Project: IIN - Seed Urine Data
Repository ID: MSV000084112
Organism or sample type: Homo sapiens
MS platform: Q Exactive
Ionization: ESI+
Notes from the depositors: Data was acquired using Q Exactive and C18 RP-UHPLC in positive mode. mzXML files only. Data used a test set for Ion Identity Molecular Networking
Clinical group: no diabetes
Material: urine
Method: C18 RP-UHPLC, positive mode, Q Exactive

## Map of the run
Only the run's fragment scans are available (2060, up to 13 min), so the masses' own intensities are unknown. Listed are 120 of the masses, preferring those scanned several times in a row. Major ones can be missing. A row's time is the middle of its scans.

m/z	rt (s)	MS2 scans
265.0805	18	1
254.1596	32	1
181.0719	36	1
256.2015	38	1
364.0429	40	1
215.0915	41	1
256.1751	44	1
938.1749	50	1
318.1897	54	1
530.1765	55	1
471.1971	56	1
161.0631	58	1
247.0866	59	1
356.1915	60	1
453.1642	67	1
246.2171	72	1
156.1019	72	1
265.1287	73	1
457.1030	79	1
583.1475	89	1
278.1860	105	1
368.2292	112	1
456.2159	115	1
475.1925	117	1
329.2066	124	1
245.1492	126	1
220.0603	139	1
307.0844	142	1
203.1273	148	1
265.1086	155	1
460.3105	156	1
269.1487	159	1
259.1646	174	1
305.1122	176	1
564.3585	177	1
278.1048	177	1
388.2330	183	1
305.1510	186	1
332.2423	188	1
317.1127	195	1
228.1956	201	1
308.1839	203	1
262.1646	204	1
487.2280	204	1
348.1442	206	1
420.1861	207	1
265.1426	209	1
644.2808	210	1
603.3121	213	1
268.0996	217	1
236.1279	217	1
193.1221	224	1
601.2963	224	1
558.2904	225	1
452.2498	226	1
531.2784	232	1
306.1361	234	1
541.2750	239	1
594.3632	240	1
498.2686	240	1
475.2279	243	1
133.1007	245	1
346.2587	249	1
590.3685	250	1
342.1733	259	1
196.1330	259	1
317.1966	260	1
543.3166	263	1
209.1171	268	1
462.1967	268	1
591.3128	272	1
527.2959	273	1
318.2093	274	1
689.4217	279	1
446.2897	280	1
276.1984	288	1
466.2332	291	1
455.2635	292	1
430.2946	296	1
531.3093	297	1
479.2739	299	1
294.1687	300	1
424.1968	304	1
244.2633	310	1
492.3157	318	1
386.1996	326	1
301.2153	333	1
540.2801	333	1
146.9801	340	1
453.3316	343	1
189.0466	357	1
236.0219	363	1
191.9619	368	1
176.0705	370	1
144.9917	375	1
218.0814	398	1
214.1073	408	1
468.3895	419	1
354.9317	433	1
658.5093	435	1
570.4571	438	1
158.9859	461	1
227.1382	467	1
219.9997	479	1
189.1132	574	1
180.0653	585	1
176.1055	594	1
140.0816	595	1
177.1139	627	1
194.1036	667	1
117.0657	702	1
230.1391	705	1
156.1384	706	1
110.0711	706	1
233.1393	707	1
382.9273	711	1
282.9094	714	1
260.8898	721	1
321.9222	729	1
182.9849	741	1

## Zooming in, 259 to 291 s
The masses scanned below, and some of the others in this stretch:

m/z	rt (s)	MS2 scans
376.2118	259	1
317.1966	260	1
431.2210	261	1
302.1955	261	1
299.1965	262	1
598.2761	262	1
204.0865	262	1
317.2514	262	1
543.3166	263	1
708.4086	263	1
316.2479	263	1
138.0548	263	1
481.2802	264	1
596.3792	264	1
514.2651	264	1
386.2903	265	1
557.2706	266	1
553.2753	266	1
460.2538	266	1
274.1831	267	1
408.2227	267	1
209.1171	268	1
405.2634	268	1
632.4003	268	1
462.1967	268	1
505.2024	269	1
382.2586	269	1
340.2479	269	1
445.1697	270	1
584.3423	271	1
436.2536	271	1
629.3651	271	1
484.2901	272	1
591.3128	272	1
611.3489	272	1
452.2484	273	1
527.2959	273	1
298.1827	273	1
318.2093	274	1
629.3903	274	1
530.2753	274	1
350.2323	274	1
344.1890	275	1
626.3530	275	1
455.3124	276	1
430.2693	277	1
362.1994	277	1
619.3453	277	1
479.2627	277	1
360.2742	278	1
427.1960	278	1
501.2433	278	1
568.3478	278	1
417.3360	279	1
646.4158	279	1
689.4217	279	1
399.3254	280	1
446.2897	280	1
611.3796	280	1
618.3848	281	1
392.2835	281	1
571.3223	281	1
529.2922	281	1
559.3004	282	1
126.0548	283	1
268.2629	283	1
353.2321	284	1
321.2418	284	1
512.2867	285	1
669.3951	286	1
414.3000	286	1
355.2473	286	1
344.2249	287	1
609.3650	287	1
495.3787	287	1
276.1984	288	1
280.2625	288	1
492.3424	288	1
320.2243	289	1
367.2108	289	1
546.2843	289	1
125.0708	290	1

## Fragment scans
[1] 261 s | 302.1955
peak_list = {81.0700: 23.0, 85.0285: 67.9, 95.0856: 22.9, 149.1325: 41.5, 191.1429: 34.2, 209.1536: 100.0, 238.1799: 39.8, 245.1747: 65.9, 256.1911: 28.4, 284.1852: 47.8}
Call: C15H28NO5+; most likely C15H27NO5 as [M+H]+. No structure assigned. (p = 0.83).
Candidates for C15H27NO5 [M+H]+, with the chance of each:
O=C(O)CCCCCCCCCCCC(=O)NCC(=O)O (in silico), p=22%
something else, p=78%
Peak assignments:
m/z 81.0700 C6H9+
m/z 85.0285 C4H5O2+
m/z 95.0856 C7H11+
m/z 149.1325 C11H17+
m/z 191.1429 C13H19O+
m/z 209.1536 C13H21O2+
m/z 238.1799 C14H24NO2+
m/z 245.1747 C13H25O4+
m/z 256.1911 C14H26NO3+
m/z 284.1852 C15H26NO4+

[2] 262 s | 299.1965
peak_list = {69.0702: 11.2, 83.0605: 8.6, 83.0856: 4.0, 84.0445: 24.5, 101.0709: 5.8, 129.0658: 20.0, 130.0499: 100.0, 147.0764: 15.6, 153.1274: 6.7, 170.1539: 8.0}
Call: The ion is C15H27N2O4+. (p = 1.00).
Peak assignments:
m/z 69.0702 C5H9+
m/z 83.0605 C4H7N2+
m/z 83.0856 C6H11+
m/z 84.0445 C4H6NO+
m/z 101.0709 C4H9N2O+
m/z 129.0658 C5H9N2O2+
m/z 130.0499 C5H8NO3+
m/z 147.0764 C5H11N2O3+
m/z 153.1274 C10H17O+
m/z 170.1539 C10H20NO+

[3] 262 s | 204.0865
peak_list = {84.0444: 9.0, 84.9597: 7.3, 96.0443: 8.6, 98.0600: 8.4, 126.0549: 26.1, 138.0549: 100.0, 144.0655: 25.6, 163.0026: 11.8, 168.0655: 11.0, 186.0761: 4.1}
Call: The ion is C8H14NO5+. (p = 1.00).
Peak assignments:
m/z 84.0444 C4H6NO+
m/z 96.0443 C5H6NO+
m/z 98.0600 C5H8NO+
m/z 126.0549 C6H8NO2+
m/z 138.0549 C7H8NO2+
m/z 144.0655 C6H10NO3+
m/z 168.0655 C8H10NO3+
m/z 186.0761 C8H12NO4+

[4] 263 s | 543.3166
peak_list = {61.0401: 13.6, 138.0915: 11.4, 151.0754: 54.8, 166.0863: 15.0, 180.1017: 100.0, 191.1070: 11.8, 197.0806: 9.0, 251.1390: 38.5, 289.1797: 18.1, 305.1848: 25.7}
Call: Formula candidates: C29H43N4O6+ 0.09. Fragments with one fitting formula: 138.0915 C8H12NO+.

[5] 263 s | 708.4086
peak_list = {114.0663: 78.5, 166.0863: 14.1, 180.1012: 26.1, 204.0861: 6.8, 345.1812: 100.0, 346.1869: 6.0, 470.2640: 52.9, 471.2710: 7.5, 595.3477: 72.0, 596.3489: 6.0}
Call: Formula candidates: C33H62N3O11S+ 0.09. Fragments with one fitting formula: 114.0663 C4H8N3O+.

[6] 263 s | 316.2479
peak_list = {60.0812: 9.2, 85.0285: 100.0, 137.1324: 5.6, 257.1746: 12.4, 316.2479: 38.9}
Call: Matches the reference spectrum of CAR 10:0: C17H33NO4, ion [M+H]+.
Peak assignments:
m/z 60.0812 C3H10N+
m/z 85.0285 C4H5O2+
m/z 257.1746 C14H25O4+
m/z 316.2479 C17H34NO4+ precursor

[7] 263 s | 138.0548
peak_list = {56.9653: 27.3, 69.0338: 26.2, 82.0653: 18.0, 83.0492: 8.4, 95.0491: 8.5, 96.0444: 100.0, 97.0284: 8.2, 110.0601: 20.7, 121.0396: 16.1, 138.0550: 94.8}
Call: The ion is C7H8NO2+. (p = 0.97).
Peak assignments:
m/z 69.0338 C4H5O+
m/z 82.0653 C5H8N+
m/z 83.0492 C5H7O+
m/z 95.0491 C6H7O+
m/z 96.0444 C5H6NO+
m/z 97.0284 C5H5O2+
m/z 110.0601 C6H8NO+
m/z 138.0550 C7H8NO2+ precursor

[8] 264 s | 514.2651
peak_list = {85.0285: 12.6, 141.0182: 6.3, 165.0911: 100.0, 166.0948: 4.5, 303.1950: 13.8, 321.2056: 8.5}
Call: C25H40NO10+; most likely C25H36O10 as [M+NH4]+. No structure assigned. (p = 0.99).
Candidates for C25H36O10 [M+NH4]+, with the chance of each:
alpha-CMBHC glucuronide, Cc1c(C)c2c(c(C)c1OC1OC(C(=O)O)C(O)C(O)C1O)CCC(C)(CCCC(C)C(=O)O)O2, p=32%
Cc1c(C)c2c(c(C)c1O)CCC(C)(CCCC(C)C(=O)OC1OC(C(=O)O)C(O)C(O)C1O)O2 (in silico), p=4%
something else, p=64%
Peak assignments:
m/z 85.0285 C4H5O2+
m/z 141.0182 C6H5O4+
m/z 165.0911 C10H13O2+
m/z 303.1950 C19H27O3+
m/z 321.2056 C19H29O4+

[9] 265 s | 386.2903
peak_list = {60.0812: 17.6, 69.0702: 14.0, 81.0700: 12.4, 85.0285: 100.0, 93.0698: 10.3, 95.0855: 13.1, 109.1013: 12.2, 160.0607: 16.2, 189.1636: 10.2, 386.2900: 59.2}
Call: Lipid: CAR 14:1;O (C21H39NO5, [M+H]+). Only the carbons, unsaturation and extra oxygens of the chain are known.
Peak assignments:
m/z 60.0812 C3H10N+
m/z 69.0702 C5H9+
m/z 81.0700 C6H9+
m/z 85.0285 C4H5O2+
m/z 93.0698 C7H9+
m/z 95.0855 C7H11+
m/z 109.1013 C8H13+
m/z 160.0607 C6H10NO4+
m/z 189.1636 C14H21+
m/z 386.2900 C21H40NO5+ precursor

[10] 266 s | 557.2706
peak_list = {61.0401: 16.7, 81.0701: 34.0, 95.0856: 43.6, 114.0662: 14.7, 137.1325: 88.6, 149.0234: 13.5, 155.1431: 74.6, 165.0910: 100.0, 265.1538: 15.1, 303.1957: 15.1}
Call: Formula candidates: C26H41N2O11+ 0.32. Fragments with one fitting formula: 155.1431 C10H19O+, 137.1325 C10H17+, 114.0662 C4H8N3O+, 95.0856 C7H11+, 81.0701 C6H9+.

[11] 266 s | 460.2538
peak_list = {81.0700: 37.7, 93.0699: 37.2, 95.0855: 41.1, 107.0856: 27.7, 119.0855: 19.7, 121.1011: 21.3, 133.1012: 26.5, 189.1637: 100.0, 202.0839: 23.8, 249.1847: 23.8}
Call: C22H38NO9+; most likely C22H34O9 as [M+NH4]+. No structure assigned. (p = 0.98).
Peak assignments:
m/z 81.0700 C6H9+
m/z 93.0699 C7H9+
m/z 95.0855 C7H11+
m/z 107.0856 C8H11+
m/z 119.0855 C9H11+
m/z 121.1011 C9H13+
m/z 133.1012 C10H13+
m/z 189.1637 C14H21+
m/z 249.1847 C16H25O2+

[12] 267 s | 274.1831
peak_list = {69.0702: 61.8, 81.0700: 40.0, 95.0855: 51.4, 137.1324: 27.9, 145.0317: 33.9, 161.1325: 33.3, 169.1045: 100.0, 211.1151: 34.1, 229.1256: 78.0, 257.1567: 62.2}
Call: The ion is C14H28NO2S+. (p = 0.93).
Peak assignments:
m/z 69.0702 C5H9+
m/z 81.0700 C6H9+
m/z 95.0855 C7H11+
m/z 137.1324 C10H17+
m/z 145.0317 C6H9O2S+
m/z 161.1325 C12H17+
m/z 169.1045 C10H17S+
m/z 211.1151 C12H19OS+
m/z 229.1256 C12H21O2S+
m/z 257.1567 C14H25O2S+

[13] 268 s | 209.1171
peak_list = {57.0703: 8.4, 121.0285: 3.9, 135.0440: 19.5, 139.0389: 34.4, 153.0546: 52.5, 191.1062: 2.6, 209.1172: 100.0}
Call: The ion is C12H17O3+. (p = 1.00).
Peak assignments:
m/z 57.0703 C4H9+
m/z 121.0285 C7H5O2+
m/z 135.0440 C8H7O2+
m/z 139.0389 C7H7O3+
m/z 153.0546 C8H9O3+
m/z 191.1062 C12H15O2+
m/z 209.1172 C12H17O3+ precursor

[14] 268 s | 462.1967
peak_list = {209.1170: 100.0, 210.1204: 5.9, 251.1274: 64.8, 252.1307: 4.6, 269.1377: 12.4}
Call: C20H32NO11+; most likely C20H28O11 as [M+NH4]+. No structure assigned. (p = 0.99).
Peak assignments:
m/z 209.1170 C12H17O3+
m/z 251.1274 C14H19O4+
m/z 269.1377 C14H21O5+

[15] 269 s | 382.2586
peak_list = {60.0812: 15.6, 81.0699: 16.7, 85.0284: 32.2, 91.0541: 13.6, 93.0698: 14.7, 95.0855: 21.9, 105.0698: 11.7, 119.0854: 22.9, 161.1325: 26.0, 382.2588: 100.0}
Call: Lipid: CAR 14:3;O (C21H35NO5, [M+H]+). Only the carbons, unsaturation and extra oxygens of the chain are known.
Peak assignments:
m/z 60.0812 C3H10N+
m/z 81.0699 C6H9+
m/z 85.0284 C4H5O2+
m/z 91.0541 C7H7+
m/z 93.0698 C7H9+
m/z 95.0855 C7H11+
m/z 105.0698 C8H9+
m/z 119.0854 C9H11+
m/z 161.1325 C12H17+
m/z 382.2588 C21H36NO5+ precursor

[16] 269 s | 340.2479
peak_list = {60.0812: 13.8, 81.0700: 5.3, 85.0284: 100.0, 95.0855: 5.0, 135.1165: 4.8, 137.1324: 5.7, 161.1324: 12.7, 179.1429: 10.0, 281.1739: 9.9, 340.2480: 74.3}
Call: [M+H]+ of CAR 12:2, C19H33NO4 (rule-based lipid annotation).
Peak assignments:
m/z 60.0812 C3H10N+
m/z 81.0700 C6H9+
m/z 85.0284 C4H5O2+
m/z 95.0855 C7H11+
m/z 135.1165 C10H15+
m/z 137.1324 C10H17+
m/z 161.1324 C12H17+
m/z 179.1429 C12H19O+
m/z 281.1739 C16H25O4+
m/z 340.2480 C19H34NO4+ precursor

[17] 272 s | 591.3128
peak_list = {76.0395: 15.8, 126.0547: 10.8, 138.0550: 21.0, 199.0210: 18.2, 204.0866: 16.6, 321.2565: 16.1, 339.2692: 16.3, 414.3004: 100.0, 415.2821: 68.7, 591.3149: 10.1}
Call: The ion is C30H48NaO10+. This ion alone may not settle the call.

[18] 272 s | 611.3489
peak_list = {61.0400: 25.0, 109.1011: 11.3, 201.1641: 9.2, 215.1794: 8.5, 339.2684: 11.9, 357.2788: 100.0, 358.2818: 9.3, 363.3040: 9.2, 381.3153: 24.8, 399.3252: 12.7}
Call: Fragments with one fitting formula: 109.1011 C8H13+.

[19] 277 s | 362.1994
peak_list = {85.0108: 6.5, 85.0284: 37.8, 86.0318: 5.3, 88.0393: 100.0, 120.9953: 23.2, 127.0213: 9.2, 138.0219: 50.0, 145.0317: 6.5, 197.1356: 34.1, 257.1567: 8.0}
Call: Best ion formula, uncertain: C17H32NO5S+. (p = 0.60).
Peak assignments:
m/z 85.0108 C4H5S+
m/z 85.0284 C4H5O2+
m/z 88.0393 C3H6NO2+
m/z 120.9953 C3H5O3S+
m/z 127.0213 C6H7OS+
m/z 138.0219 C3H8NO3S+
m/z 145.0317 C6H9O2S+
m/z 197.1356 C12H21S+
m/z 257.1567 C14H25O2S+

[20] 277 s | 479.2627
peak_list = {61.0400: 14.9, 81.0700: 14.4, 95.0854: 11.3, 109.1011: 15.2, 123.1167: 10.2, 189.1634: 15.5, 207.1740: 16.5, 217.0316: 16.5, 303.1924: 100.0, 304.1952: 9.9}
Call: Best ion formula, uncertain: C26H39O8+. This ion alone may not settle the call.

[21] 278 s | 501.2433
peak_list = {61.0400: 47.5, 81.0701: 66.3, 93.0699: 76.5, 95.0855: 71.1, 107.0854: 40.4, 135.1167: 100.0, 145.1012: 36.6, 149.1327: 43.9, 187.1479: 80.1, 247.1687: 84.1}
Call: Formula candidates: C23H37N2O10+ 0.65. Under C23H37N2O10+: fragment formulas: 247.1687 C16H23O2+, 187.1479 C14H19+, 149.1327 C11H17+, 145.1012 C11H13+, 135.1167 C10H15+, 107.0854 C8H11+, 95.0855 C7H11+, 93.0699 C7H9+, 81.0701 C6H9+.

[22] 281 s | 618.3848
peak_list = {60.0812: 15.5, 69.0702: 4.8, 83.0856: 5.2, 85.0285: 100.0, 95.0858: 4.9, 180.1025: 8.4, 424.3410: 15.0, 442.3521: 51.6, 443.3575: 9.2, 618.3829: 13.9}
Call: C31H56NO11+; most likely C31H55NO11 as [M+H]+. No structure assigned. (p = 0.84).
Peak assignments:
m/z 60.0812 C3H10N+
m/z 69.0702 C5H9+
m/z 83.0856 C6H11+
m/z 85.0285 C4H5O2+
m/z 95.0858 C7H11+
m/z 180.1025 C10H14NO2+
m/z 424.3410 C25H46NO4+
m/z 442.3521 C25H48NO5+
m/z 618.3829 C31H56NO11+ precursor

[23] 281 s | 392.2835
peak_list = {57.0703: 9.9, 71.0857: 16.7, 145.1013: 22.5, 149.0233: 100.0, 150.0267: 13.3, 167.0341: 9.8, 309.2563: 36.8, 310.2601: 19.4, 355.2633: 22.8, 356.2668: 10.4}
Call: Fragments with one fitting formula: 145.1013 C11H13+, 71.0857 C5H11+, 57.0703 C4H9+.

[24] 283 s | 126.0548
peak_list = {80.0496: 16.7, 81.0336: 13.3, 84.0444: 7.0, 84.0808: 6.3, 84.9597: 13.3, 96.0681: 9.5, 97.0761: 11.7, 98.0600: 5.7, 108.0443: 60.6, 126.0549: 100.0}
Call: C6H8NO2+; most likely C6H7NO2 as [M+H]+. No structure assigned. (p = 0.92).
Candidates for C6H7NO2 [M+H]+, with the chance of each:
4-aminobenzene-1,3-diol, Nc1ccc(O)cc1O, p=14%
4-Aminocatechol, Nc1ccc(O)c(O)c1, p=12%
3-aminobenzene-1,2-diol, Nc1cccc(O)c1O, p=7%
2-aminobenzene-1,3-diol, Nc1c(O)cccc1O, p=5%
aminohydroquinone, Nc1cc(O)ccc1O, p=4%
something else, p=58%
Peak assignments:
m/z 80.0496 C5H6N+
m/z 81.0336 C5H5O+
m/z 84.0444 C4H6NO+
m/z 98.0600 C5H8NO+
m/z 108.0443 C6H6NO+
m/z 126.0549 C6H8NO2+ precursor

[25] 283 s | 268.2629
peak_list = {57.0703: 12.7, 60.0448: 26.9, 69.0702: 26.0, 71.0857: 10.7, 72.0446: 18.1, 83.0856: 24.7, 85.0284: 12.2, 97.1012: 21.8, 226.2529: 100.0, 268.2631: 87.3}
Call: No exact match. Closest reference: N-(10-hydroxy-10-methylundecyl)acetamide, CC(=O)NCCCCCCCCCC(C)(C)O ([M+H-H2O]+ 226.2165), shifted by +42.0470 (+C3H6). Ion formula C17H34NO+.
Peak assignments:
m/z 57.0703 C4H9+
m/z 60.0448 C2H6NO+
m/z 69.0702 C5H9+
m/z 71.0857 C5H11+
m/z 72.0446 C3H6NO+
m/z 83.0856 C6H11+
m/z 97.1012 C7H13+
m/z 226.2529 C15H32N+
m/z 268.2631 C17H34NO+ precursor

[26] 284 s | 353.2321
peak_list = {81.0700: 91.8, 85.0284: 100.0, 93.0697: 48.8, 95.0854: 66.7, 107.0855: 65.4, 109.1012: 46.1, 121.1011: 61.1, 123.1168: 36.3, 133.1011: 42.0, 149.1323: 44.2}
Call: C20H33O5+; most likely C20H32O5 as [M+H]+. No structure assigned. (p = 0.78).
Peak assignments:
m/z 81.0700 C6H9+
m/z 85.0284 C4H5O2+
m/z 93.0697 C7H9+
m/z 95.0854 C7H11+
m/z 107.0855 C8H11+
m/z 109.1012 C8H13+
m/z 121.1011 C9H13+
m/z 123.1168 C9H15+
m/z 133.1011 C10H13+
m/z 149.1323 C11H17+

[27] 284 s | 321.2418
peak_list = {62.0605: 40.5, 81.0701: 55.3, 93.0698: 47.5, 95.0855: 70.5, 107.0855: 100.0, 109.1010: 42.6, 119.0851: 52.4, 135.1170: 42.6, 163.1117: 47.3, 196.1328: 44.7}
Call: The ion is C20H33O3+. (p = 1.00).
Peak assignments:
m/z 81.0701 C6H9+
m/z 93.0698 C7H9+
m/z 95.0855 C7H11+
m/z 107.0855 C8H11+
m/z 109.1010 C8H13+
m/z 119.0851 C9H11+
m/z 135.1170 C10H15+
m/z 163.1117 C11H15O+

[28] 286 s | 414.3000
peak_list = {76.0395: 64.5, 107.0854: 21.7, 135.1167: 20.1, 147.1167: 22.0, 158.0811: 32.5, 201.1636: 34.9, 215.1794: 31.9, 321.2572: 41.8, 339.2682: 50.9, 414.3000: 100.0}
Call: The ion is C26H40NO3+. (p = 1.00).
Peak assignments:
m/z 76.0395 C2H6NO2+
m/z 107.0854 C8H11+
m/z 135.1167 C10H15+
m/z 147.1167 C11H15+
m/z 158.0811 C7H12NO3+
m/z 201.1636 C15H21+
m/z 215.1794 C16H23+
m/z 321.2572 C24H33+
m/z 339.2682 C24H35O+
m/z 414.3000 C26H40NO3+ precursor

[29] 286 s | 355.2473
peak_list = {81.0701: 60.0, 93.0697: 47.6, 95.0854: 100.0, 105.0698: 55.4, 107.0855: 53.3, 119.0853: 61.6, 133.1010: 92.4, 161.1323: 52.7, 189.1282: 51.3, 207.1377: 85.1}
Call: C20H35O5+; most likely C20H34O5 as [M+H]+. No structure assigned. (p = 0.88).
Peak assignments:
m/z 81.0701 C6H9+
m/z 93.0697 C7H9+
m/z 95.0854 C7H11+
m/z 105.0698 C8H9+
m/z 107.0855 C8H11+
m/z 119.0853 C9H11+
m/z 133.1010 C10H13+
m/z 161.1323 C12H17+
m/z 189.1282 C13H17O+
m/z 207.1377 C13H19O2+

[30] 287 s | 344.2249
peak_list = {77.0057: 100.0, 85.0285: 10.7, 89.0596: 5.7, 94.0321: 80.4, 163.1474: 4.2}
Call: The ion is C18H34NO3S+. This scan alone may not settle the call. (p = 0.91).
Peak assignments:
m/z 77.0057 C2H5OS+
m/z 85.0285 C4H5O2+
m/z 94.0321 C2H8NOS+
m/z 163.1474 C12H19+

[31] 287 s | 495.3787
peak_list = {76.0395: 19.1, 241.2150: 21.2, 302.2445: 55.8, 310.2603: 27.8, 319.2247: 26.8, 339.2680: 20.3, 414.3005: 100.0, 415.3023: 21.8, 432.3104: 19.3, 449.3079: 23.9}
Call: Best ion formula, uncertain: C28H51N2O5+. (p = 0.73). Class: Steroids and steroid derivatives. This scan alone may not settle the call.
Peak assignments:
m/z 76.0395 C2H6NO2+
m/z 241.2150 C15H29O2+
m/z 414.3005 C26H40NO3+
m/z 432.3104 C26H42NO4+

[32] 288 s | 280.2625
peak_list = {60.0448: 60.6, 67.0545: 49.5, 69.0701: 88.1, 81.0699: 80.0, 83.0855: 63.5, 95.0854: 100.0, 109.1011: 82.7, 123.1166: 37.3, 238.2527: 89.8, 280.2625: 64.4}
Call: C18H34NO+; most likely C18H33NO as [M+H]+. No structure assigned. (p = 0.82).
Peak assignments:
m/z 60.0448 C2H6NO+
m/z 67.0545 C5H7+
m/z 69.0701 C5H9+
m/z 81.0699 C6H9+
m/z 83.0855 C6H11+
m/z 95.0854 C7H11+
m/z 109.1011 C8H13+
m/z 123.1166 C9H15+
m/z 238.2527 C16H32N+
m/z 280.2625 C18H34NO+ precursor

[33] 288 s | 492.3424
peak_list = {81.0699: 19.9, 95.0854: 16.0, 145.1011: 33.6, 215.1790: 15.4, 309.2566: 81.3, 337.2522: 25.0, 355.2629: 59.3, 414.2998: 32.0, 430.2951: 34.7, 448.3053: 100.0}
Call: C27H46N3O5+; most likely C27H45N3O5 as [M+H]+. No structure assigned. This scan alone may not settle the call. (p = 0.75).
Candidates for C27H45N3O5 [M+H]+, with the chance of each:
CC(CCC(=O)NCC(=O)O)C1CCC2C3C(O)CC4CC(NC(N)=O)CCC4(C)C3CCC12C (in silico), p=11%
something else, p=89%
Peak assignments:
m/z 81.0699 C6H9+
m/z 95.0854 C7H11+
m/z 145.1011 C11H13+
m/z 215.1790 C16H23+
m/z 309.2566 C23H33+
m/z 337.2522 C24H33O+
m/z 355.2629 C24H35O2+
m/z 414.2998 C26H40NO3+
m/z 430.2951 C26H40NO4+
m/z 448.3053 C26H42NO5+

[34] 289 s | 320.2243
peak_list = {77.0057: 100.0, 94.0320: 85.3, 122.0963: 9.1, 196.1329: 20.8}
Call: Formula candidates: C16H34NO3S+ 0.34.

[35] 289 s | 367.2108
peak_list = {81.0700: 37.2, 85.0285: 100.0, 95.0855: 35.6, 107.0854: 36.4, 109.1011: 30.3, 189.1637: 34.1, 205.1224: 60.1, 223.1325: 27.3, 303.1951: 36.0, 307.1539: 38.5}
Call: Best ion formula, uncertain: C20H31O6+. This scan alone may not settle the call. (p = 0.79).
Peak assignments:
m/z 81.0700 C6H9+
m/z 85.0285 C4H5O2+
m/z 95.0855 C7H11+
m/z 107.0854 C8H11+
m/z 109.1011 C8H13+
m/z 189.1637 C14H21+
m/z 205.1224 C13H17O2+
m/z 223.1325 C13H19O3+
m/z 303.1951 C19H27O3+
m/z 307.1539 C17H23O5+

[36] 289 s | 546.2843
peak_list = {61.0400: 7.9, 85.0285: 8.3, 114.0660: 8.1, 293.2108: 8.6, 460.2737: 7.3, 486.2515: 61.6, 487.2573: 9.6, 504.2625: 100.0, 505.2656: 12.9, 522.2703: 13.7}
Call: Fragments with one fitting formula: 114.0660 C4H8N3O+, 85.0285 C4H5O2+.

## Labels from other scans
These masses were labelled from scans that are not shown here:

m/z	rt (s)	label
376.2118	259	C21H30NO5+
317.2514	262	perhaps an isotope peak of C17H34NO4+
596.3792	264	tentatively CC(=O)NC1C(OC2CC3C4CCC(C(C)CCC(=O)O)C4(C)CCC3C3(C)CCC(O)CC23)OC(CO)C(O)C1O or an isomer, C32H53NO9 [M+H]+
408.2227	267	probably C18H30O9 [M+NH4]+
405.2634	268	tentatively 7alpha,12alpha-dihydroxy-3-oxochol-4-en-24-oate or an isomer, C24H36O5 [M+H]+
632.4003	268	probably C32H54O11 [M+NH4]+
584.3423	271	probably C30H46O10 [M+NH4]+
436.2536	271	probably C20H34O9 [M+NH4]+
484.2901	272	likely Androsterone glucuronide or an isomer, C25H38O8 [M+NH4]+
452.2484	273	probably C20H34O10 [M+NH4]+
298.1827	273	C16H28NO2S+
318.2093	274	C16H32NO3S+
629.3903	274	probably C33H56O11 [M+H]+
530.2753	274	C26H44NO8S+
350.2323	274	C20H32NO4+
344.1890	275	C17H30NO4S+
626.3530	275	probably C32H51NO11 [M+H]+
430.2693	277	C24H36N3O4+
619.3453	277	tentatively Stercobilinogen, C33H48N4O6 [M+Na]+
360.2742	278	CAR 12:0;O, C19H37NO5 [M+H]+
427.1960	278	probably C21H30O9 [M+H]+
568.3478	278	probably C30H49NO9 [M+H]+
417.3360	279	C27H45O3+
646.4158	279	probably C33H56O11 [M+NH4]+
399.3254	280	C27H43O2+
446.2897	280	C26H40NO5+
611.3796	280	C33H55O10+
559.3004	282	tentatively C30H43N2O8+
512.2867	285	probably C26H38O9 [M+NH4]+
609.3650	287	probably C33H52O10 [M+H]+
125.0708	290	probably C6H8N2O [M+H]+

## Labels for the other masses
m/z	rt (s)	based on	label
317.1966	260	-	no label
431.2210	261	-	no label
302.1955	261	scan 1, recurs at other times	probably C15H27NO5 [M+H]+ (perhaps background, or a peak's tail)
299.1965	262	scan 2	C15H27N2O4+
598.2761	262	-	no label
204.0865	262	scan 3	C8H14NO5+
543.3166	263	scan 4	no label
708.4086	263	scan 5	no label
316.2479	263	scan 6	putatively CAR 10:0, C17H33NO4 [M+H]+
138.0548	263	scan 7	C7H8NO2+
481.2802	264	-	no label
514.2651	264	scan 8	probably C25H36O10 [M+NH4]+
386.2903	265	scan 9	CAR 14:1;O, C21H39NO5 [M+H]+
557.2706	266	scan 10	no label
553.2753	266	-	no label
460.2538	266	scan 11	probably C22H34O9 [M+NH4]+
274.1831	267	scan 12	C14H28NO2S+
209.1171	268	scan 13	C12H17O3+
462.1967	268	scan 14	probably C20H28O11 [M+NH4]+
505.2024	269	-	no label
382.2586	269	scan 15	CAR 14:3;O, C21H35NO5 [M+H]+
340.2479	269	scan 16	CAR 12:2, C19H33NO4 [M+H]+
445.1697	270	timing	probably [M+H]+ of the molecule that gives 462.1967 (C20H28O11)
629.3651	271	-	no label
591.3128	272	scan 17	probably C30H48NaO10+
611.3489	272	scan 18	no label
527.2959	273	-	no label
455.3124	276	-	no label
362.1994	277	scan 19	tentatively C17H32NO5S+
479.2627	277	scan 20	tentatively C26H39O8+
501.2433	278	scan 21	no label
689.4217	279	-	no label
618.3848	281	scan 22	probably C31H55NO11 [M+H]+
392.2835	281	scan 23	no label
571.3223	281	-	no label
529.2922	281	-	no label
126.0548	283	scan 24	probably C6H7NO2 [M+H]+
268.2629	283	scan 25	C17H34NO+
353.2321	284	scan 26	probably C20H32O5 [M+H]+
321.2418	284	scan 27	C20H33O3+
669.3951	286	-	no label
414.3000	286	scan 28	C26H40NO3+
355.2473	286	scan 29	probably C20H34O5 [M+H]+
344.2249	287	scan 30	probably C18H34NO3S+
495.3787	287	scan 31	tentatively C28H51N2O5+
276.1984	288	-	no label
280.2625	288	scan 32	probably C18H33NO [M+H]+
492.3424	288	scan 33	probably C27H45N3O5 [M+H]+
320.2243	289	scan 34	no label
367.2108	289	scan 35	tentatively C20H31O6+
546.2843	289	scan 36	no label

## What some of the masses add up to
- At 268 s, 2 masses probably come from one molecule, C20H28O11: 462.1967 [M+NH4]+ and 445.1697 [M+H]+.